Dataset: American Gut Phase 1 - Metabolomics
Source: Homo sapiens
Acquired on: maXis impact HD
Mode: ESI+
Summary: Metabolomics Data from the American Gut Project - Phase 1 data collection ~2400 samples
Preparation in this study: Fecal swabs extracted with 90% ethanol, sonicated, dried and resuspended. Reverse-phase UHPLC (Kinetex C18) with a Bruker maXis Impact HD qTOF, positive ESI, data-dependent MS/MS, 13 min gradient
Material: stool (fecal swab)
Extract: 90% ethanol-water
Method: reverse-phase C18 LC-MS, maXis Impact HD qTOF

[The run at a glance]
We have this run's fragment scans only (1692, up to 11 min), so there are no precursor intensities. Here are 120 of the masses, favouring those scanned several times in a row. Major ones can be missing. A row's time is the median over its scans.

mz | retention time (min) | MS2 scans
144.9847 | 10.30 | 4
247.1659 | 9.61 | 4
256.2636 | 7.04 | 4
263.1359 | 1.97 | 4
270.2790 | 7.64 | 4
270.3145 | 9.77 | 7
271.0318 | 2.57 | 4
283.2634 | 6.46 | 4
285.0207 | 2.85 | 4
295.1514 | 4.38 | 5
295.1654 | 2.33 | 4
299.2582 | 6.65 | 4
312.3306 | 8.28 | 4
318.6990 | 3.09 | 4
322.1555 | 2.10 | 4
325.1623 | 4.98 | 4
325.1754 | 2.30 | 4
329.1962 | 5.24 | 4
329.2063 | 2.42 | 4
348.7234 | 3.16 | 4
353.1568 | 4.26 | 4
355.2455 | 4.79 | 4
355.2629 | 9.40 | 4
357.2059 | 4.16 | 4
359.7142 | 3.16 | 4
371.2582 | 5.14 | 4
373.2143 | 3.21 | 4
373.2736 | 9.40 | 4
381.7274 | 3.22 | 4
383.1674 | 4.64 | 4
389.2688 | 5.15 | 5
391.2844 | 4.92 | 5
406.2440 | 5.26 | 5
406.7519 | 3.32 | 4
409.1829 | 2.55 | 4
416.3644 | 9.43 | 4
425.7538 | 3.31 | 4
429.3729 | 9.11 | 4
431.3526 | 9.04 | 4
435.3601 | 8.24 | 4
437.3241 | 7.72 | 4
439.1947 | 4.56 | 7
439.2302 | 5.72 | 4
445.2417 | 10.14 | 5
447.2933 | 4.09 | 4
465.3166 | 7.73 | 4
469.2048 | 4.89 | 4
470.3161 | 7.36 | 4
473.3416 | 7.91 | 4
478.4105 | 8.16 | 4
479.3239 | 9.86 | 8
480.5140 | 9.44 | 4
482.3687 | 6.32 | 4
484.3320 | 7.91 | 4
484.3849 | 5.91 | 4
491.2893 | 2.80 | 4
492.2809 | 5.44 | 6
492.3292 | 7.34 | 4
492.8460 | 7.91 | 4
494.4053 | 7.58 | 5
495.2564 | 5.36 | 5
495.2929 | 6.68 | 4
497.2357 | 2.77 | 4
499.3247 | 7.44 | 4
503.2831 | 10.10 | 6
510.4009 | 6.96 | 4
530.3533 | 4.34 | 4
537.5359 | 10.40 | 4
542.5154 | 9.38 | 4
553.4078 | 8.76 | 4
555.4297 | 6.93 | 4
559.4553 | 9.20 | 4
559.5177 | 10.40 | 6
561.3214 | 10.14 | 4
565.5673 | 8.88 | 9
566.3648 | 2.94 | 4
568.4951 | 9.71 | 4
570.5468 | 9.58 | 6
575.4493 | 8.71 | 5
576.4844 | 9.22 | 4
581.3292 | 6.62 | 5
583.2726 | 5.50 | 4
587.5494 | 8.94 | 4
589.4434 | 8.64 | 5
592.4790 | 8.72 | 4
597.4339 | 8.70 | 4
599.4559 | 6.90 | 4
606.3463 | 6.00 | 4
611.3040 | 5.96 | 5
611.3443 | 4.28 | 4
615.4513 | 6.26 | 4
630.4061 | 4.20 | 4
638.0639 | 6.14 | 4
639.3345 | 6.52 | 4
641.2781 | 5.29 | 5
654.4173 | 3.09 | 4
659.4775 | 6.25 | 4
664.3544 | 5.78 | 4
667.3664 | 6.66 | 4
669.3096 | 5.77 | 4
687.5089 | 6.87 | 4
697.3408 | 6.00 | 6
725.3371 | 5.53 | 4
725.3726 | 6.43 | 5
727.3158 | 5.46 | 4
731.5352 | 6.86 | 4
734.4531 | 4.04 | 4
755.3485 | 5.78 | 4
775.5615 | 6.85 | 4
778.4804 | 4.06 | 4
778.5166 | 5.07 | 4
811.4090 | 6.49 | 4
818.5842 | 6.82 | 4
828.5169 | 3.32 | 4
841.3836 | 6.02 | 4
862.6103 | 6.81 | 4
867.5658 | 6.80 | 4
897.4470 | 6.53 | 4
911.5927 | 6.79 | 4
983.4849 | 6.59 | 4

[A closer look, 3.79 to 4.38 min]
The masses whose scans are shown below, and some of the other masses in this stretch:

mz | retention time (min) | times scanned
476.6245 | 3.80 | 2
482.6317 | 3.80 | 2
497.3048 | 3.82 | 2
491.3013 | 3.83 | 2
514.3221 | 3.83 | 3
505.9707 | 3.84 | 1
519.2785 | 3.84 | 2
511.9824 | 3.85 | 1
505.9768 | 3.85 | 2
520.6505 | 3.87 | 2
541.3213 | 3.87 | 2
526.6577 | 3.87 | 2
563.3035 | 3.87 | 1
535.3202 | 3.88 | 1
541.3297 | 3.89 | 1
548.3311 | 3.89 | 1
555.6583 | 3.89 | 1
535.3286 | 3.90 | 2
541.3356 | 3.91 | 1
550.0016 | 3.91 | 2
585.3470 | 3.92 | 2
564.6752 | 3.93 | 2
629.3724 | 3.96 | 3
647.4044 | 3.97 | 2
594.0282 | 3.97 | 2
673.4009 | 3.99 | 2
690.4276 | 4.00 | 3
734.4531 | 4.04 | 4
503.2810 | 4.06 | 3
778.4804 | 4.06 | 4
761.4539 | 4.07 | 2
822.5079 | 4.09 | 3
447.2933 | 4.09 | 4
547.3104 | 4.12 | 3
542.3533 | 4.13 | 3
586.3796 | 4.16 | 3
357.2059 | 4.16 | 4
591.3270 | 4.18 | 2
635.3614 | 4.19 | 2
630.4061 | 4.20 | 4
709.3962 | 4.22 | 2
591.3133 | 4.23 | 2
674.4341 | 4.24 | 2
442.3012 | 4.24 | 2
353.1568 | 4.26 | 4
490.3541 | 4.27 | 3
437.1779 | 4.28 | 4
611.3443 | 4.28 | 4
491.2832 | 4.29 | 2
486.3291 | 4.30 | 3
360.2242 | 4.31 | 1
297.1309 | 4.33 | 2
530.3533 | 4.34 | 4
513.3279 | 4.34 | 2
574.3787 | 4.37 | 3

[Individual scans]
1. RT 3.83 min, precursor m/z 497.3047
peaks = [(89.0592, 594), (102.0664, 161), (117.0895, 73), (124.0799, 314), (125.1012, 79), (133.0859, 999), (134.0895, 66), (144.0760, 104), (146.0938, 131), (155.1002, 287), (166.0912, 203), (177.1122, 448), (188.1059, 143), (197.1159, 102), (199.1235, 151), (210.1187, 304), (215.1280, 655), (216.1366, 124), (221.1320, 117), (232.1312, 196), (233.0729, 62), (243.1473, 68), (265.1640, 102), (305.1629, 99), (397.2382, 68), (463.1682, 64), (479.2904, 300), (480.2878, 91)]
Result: Low-mass fragments fit 144.0760 C5H10N3O2+, 89.0592 C4H9O2+. Possible markers: 89.0592 (polyethylene glycol unit).

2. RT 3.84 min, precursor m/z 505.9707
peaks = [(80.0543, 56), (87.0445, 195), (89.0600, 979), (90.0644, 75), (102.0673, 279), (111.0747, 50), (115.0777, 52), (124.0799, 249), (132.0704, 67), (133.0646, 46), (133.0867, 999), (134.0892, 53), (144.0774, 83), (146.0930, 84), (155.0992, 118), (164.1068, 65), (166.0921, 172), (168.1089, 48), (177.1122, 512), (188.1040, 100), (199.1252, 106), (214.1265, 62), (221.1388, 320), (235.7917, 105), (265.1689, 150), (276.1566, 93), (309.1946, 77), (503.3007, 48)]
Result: Low-mass fragments fit 89.0600 C4H9O2+, 87.0445 C4H7O2+. Possible markers: 89.0600 (polyethylene glycol unit).

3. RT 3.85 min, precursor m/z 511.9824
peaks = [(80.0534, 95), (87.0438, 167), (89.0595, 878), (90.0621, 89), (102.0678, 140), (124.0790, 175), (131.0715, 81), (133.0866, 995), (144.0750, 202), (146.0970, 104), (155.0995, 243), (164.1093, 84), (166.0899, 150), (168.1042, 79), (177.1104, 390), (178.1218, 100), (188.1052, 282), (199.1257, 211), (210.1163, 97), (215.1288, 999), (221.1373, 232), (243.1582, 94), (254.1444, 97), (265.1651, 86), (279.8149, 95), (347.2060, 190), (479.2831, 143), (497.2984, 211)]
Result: Low-mass fragments fit 146.0970 C10H12N+, 89.0595 C4H9O2+, 87.0438 C4H7O2+. Possible markers: 89.0595 (polyethylene glycol unit).

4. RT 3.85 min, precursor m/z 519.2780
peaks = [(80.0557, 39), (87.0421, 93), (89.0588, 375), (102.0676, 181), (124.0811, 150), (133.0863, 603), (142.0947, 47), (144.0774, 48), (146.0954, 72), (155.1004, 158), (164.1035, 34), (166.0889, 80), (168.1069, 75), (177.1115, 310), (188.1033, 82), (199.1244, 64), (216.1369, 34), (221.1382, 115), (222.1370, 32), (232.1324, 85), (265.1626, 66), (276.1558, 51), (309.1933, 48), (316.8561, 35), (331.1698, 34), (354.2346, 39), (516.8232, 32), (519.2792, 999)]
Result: Ion formula probably C25H43O11+. This scan alone may not settle the call.
Possible structures for C25H42O11 [M+H]+ (probability):
O=Cc1ccc(OCCOCCOCCOCCOCCOCCOCCOCCOCCO)cc1: 17%
not listed: 83%
Peak formulas, by exact mass:
519.2792: C25H43O11+ (precursor)
265.1626: C12H25O6+
221.1382: C10H21O5+
89.0588: C4H9O2+

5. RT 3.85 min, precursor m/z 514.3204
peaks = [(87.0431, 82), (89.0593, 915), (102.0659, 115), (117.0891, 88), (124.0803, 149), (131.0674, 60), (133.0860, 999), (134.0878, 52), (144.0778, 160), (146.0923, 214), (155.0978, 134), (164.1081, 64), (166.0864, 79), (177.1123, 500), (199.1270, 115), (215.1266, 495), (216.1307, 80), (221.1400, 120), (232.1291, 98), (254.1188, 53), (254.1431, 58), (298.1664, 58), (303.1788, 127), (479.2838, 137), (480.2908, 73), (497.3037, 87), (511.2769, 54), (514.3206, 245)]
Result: C23H48NO11+; most likely C23H44O11 as [M+NH4]+. No structure assigned.
Possible structures for C23H44O11 [M+NH4]+ (probability):
O=C(O)CCCCCCCC(=O)OCCOCCOCCOCCOCCOCCOCCO (in silico): 18%
not listed: 82%
Peak formulas, by exact mass:
514.3206: C23H48NO11+ (precursor)
479.2838: C23H43O10+
221.1400: C13H19NO2+•
215.1266: C11H19O4+
166.0864: C9H12NO2+
89.0593: C4H9O2+
87.0431: C4H7O2+

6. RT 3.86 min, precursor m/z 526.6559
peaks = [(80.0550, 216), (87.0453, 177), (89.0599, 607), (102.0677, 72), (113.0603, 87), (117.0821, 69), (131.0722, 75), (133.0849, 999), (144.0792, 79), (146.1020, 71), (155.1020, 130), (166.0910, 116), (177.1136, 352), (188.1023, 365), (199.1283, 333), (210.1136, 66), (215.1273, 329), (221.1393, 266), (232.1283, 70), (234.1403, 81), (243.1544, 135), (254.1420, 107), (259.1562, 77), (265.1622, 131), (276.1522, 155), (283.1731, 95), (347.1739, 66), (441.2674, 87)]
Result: Low-mass fragments fit 113.0603 C6H9O2+, 89.0599 C4H9O2+. Possible markers: 89.0599 (polyethylene glycol unit).

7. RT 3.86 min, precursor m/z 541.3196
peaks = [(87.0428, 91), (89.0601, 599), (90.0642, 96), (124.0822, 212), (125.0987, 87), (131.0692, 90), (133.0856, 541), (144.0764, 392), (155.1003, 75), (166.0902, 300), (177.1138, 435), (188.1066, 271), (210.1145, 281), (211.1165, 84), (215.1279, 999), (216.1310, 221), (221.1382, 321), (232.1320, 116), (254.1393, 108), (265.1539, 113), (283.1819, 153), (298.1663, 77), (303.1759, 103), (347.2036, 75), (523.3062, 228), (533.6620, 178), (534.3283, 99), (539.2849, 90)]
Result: Composition C25H49O12+; not identified further. This scan alone may not settle the call.

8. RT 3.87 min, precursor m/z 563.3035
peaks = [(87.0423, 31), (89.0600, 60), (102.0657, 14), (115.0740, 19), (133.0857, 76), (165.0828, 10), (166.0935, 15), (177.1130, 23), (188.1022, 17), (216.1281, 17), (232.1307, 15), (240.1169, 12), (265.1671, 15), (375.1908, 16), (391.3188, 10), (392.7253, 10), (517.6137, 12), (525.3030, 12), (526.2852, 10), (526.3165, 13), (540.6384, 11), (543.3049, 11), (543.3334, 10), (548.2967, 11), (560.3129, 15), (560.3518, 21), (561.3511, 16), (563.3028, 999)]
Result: Composition C25H48NaO12+; not identified further. This ion alone may not settle the call.

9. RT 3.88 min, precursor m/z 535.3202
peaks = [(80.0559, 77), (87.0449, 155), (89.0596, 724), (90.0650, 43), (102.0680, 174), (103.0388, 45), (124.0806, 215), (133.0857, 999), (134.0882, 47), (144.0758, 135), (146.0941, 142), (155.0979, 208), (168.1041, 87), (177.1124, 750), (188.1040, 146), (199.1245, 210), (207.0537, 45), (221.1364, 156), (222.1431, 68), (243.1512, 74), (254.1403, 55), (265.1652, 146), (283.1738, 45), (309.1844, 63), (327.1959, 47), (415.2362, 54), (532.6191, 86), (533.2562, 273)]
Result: Low-mass fragments fit 144.0758 C5H10N3O2+, 89.0596 C4H9O2+. Possible markers: 89.0596 (polyethylene glycol unit).

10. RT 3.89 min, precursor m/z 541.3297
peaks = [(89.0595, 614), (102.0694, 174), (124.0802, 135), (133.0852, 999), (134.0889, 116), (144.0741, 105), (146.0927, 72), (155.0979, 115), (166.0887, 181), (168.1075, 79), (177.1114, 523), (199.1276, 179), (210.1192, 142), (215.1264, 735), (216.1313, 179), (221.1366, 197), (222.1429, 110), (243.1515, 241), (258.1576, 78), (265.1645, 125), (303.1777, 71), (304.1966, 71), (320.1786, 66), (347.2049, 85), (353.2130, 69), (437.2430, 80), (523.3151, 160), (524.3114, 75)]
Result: Low-mass fragments fit 89.0595 C4H9O2+. Possible markers: 89.0595 (polyethylene glycol unit).

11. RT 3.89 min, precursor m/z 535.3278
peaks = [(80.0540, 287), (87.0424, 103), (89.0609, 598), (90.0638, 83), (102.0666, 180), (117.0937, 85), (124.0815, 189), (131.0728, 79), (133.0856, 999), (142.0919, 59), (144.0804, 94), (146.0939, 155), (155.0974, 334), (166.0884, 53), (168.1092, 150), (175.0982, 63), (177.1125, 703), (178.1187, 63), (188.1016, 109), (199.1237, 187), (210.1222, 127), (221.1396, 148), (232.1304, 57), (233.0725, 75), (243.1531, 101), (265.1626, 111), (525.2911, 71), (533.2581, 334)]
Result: Ion formula probably C30H47O8+. This scan alone may not settle the call.

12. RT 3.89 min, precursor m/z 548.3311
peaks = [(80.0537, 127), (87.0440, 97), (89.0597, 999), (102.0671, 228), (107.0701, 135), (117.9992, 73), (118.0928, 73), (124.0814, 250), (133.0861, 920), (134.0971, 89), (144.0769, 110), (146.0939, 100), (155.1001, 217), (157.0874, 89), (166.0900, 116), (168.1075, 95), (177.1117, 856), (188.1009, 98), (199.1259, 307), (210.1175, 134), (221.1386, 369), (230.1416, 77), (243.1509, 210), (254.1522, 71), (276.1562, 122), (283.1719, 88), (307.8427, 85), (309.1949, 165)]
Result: Low-mass fragments fit 134.0971 C9H12N+, 107.0701 C4H11O3+, 89.0597 C4H9O2+, 87.0440 C4H7O2+. Possible markers: 89.0597 (polyethylene glycol unit).

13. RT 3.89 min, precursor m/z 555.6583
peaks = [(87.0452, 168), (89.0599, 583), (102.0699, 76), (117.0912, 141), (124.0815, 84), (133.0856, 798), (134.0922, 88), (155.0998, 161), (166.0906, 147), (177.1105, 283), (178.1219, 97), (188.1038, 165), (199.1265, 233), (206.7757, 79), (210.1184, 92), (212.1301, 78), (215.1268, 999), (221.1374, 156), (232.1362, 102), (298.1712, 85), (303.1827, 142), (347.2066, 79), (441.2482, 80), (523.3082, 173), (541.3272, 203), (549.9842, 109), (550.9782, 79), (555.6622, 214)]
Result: Low-mass fragments fit 117.0912 C6H13O2+, 89.0599 C4H9O2+. Possible markers: 89.0599 (polyethylene glycol unit).

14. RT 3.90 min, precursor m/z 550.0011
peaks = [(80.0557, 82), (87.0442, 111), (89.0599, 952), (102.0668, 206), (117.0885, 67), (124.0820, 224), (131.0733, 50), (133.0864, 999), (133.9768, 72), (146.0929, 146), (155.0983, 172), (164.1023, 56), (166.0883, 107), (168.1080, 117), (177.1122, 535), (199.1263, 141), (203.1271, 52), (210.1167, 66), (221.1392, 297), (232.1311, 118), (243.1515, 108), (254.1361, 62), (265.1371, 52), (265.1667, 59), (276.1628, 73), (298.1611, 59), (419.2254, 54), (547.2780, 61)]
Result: Low-mass fragments fit 89.0599 C4H9O2+, 87.0442 C4H7O2+. Possible markers: 89.0599 (polyethylene glycol unit).

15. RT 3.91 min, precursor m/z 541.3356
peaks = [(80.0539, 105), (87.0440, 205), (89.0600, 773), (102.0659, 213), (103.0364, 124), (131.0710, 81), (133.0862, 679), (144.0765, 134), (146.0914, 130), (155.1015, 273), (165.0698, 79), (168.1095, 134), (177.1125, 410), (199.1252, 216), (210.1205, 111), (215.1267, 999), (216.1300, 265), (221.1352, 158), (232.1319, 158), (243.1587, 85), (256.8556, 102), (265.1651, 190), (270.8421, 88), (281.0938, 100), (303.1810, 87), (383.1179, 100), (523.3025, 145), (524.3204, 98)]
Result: Low-mass fragments fit 146.0914 C5H12N3O2+, 131.0710 C6H11O3+, 89.0600 C4H9O2+, 87.0440 C4H7O2+. Possible markers: 89.0600 (polyethylene glycol unit).

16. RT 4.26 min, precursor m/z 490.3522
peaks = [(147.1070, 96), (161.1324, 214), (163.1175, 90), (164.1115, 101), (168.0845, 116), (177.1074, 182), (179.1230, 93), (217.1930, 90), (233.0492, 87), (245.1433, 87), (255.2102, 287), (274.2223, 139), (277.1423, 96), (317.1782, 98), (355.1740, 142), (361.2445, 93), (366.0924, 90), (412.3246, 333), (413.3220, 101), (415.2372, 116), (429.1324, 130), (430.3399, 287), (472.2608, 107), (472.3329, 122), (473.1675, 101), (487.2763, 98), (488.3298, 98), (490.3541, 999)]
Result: Ion formula probably C29H48NO5+.

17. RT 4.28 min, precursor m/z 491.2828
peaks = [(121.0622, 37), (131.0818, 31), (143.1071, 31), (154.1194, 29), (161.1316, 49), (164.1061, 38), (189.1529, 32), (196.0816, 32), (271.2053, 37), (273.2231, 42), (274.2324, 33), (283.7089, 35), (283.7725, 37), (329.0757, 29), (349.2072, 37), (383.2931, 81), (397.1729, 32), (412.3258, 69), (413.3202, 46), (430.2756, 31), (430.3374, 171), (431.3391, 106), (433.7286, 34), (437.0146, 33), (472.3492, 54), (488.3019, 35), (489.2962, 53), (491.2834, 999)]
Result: Ion formula probably C22H44NaO10+. This ion alone may not settle the call.

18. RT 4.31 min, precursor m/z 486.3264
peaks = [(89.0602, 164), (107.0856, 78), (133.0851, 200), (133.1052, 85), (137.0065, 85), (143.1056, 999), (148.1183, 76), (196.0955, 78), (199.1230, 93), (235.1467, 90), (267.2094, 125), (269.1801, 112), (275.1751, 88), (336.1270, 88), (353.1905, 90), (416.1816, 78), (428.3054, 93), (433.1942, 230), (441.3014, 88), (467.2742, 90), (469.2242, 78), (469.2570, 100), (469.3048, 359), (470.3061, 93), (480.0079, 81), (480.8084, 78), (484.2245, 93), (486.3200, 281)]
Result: C22H48NO10+; most likely C22H44O10 as [M+NH4]+. No structure assigned. This scan alone may not settle the call.
Possible structures for C22H44O10 [M+NH4]+ (probability):
CCCCCC(=O)OCCOCCOCCOCCOCCOCCOCCOCCO: 37%
not listed: 63%
Peak formulas, by exact mass:
267.2094: C20H27+
235.1467: C18H19+
196.0955: C10H14NO3+
143.1056: C8H15O2+
107.0856: C8H11+
89.0602: C4H9O2+

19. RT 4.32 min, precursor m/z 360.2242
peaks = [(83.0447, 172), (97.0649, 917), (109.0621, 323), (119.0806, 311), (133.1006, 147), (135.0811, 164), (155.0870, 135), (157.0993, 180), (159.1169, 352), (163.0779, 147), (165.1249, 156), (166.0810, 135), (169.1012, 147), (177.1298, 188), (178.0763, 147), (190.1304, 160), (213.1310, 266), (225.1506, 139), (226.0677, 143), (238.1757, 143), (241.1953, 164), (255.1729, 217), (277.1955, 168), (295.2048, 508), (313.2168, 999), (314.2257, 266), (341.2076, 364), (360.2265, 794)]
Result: Low-mass fragments fit 159.1169 C12H15+, 135.0811 C9H11O+, 119.0806 C4H11N2O2+, 97.0649 C6H9O+.

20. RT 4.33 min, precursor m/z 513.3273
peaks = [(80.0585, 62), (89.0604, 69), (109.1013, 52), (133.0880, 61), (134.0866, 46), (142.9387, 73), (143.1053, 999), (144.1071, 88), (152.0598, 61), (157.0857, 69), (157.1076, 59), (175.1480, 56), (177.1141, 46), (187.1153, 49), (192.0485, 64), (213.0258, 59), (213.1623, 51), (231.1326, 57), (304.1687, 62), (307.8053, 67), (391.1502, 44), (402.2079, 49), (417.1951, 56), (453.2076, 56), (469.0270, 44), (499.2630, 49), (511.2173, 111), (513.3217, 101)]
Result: Composition C24H49O11+; not identified further. This scan alone may not settle the call.

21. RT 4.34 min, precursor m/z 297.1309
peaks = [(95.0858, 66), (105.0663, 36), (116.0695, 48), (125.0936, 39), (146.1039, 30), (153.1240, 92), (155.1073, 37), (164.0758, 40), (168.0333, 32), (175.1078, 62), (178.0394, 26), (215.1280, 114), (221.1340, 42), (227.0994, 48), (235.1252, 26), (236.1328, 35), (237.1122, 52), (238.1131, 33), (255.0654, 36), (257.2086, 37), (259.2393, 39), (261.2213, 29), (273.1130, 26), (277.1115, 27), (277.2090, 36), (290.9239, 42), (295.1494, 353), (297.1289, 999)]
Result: Composition C13H22NaO6+; not identified further. This scan alone may not settle the call.

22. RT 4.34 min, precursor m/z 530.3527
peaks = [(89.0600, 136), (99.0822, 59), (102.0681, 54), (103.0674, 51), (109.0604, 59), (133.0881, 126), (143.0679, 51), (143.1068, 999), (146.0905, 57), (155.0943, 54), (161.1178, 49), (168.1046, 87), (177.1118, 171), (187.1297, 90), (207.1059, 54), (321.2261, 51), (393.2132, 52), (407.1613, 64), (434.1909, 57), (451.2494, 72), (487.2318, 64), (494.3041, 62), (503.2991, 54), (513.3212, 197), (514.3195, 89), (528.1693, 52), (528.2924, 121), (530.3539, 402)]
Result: C24H52NO11+; most likely C24H48O11 as [M+NH4]+. No structure assigned. Likely class: Fatty Acyls. This scan alone may not settle the call.
Possible structures for C24H48O11 [M+NH4]+ (probability):
CCCCCC(=O)OCCOCCOCCOCCOCCOCCOCCOCCOCCO: 39%
CCC(C)CC(=O)OCCOCCOCCOCCOCCOCCOCCOCCOCCO (in silico): 6%
not listed: 55%
Peak formulas, by exact mass:
530.3539: C24H52NO11+ (precursor)
514.3195: C23H48NO11+
321.2261: C16H33O6+
161.1178: C8H17O3+
143.1068: C8H15O2+
89.0600: C4H9O2+

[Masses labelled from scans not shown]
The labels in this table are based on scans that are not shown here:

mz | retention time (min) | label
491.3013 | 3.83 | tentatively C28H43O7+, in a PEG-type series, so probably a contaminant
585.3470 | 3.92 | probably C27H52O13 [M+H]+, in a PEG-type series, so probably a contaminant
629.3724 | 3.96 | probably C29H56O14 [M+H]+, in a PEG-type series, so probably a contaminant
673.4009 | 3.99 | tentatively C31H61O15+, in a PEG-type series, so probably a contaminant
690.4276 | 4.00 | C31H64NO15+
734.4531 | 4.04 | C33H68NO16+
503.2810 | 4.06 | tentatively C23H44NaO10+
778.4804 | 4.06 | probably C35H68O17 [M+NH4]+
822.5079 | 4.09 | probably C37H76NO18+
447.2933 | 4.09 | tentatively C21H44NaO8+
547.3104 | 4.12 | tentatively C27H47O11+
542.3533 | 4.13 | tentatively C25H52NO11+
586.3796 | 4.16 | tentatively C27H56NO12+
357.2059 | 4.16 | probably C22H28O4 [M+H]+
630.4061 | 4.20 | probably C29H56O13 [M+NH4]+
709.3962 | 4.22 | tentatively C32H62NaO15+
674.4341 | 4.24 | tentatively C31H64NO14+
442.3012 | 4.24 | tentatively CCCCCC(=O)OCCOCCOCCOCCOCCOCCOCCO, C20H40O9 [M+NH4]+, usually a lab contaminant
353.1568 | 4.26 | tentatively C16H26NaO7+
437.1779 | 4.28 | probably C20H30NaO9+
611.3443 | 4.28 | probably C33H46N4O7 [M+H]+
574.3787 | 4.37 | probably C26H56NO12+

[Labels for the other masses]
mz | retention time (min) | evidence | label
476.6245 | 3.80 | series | probably an ethoxylated polymer, in a series with steps of C2H4O
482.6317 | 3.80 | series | probably an ethoxylated polymer, in a series with steps of C2H4O
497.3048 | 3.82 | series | probably an ethoxylated polymer, in a series with steps of C2H4O
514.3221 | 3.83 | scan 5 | probably C23H44O11 [M+NH4]+
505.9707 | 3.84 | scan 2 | unknown
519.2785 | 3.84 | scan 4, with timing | tentatively C25H43O11+, though it may just be [M+Na]+ of the molecule that gives 514.3221 (C23H44O11)
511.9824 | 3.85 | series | probably an ethoxylated polymer, in a series with steps of C2H4O
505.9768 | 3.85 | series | probably an ethoxylated polymer, in a series with steps of C2H4O
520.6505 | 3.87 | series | probably an ethoxylated polymer, in a series with steps of C2H4O
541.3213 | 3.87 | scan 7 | probably C25H49O12+, in a PEG-type series, so probably a contaminant
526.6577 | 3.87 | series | probably an ethoxylated polymer, in a series with steps of C2H4O
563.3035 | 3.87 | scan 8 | probably C25H48NaO12+, in a PEG-type series, so probably a contaminant
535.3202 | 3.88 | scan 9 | unknown
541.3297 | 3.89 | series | probably an ethoxylated polymer, in a series with steps of C2H4O
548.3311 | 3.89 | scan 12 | unknown
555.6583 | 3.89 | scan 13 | unknown
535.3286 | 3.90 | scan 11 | tentatively C30H47O8+, in a PEG-type series, so probably a contaminant
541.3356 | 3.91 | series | probably an ethoxylated polymer, in a series with steps of C2H4O
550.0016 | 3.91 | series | probably an ethoxylated polymer, in a series with steps of C2H4O
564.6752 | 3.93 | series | probably an ethoxylated polymer, in a series with steps of C2H4O
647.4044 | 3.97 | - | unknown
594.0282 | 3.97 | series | probably an ethoxylated polymer, in a series with steps of C2H4O
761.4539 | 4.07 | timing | probably [M+H]+ of the molecule that gives 778.4804 (C35H68O17)
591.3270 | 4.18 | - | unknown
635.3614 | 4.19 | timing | probably [M+Na]+ of the molecule that gives 630.4061 (C29H56O13)
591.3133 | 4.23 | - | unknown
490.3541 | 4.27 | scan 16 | tentatively C29H48NO5+
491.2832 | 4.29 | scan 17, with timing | probably [M+Na]+ of the molecule that gives 486.3291 (C22H44O10)
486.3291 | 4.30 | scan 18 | probably C22H44O10 [M+NH4]+
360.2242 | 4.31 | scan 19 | unknown
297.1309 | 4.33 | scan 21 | probably C13H22NaO6+
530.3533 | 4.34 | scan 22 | probably C24H48O11 [M+NH4]+
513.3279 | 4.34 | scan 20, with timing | probably [M+H]+ of the molecule that gives 530.3533 (C24H48O11)

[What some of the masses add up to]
- At 4.06 min, 2 masses probably come from one molecule, C35H68O17: 778.4804 [M+NH4]+ and 761.4539 [M+H]+.
- At 4.20 min, 2 masses probably come from one molecule, C29H56O13: 630.4061 [M+NH4]+ and 635.3614 [M+Na]+.
- At 4.30 min, 2 masses probably come from one molecule, C22H44O10: 486.3291 [M+NH4]+ and 491.2832 [M+Na]+.
- At 4.34 min, 2 masses probably come from one molecule, C24H48O11: 530.3533 [M+NH4]+ and 513.3279 [M+H]+.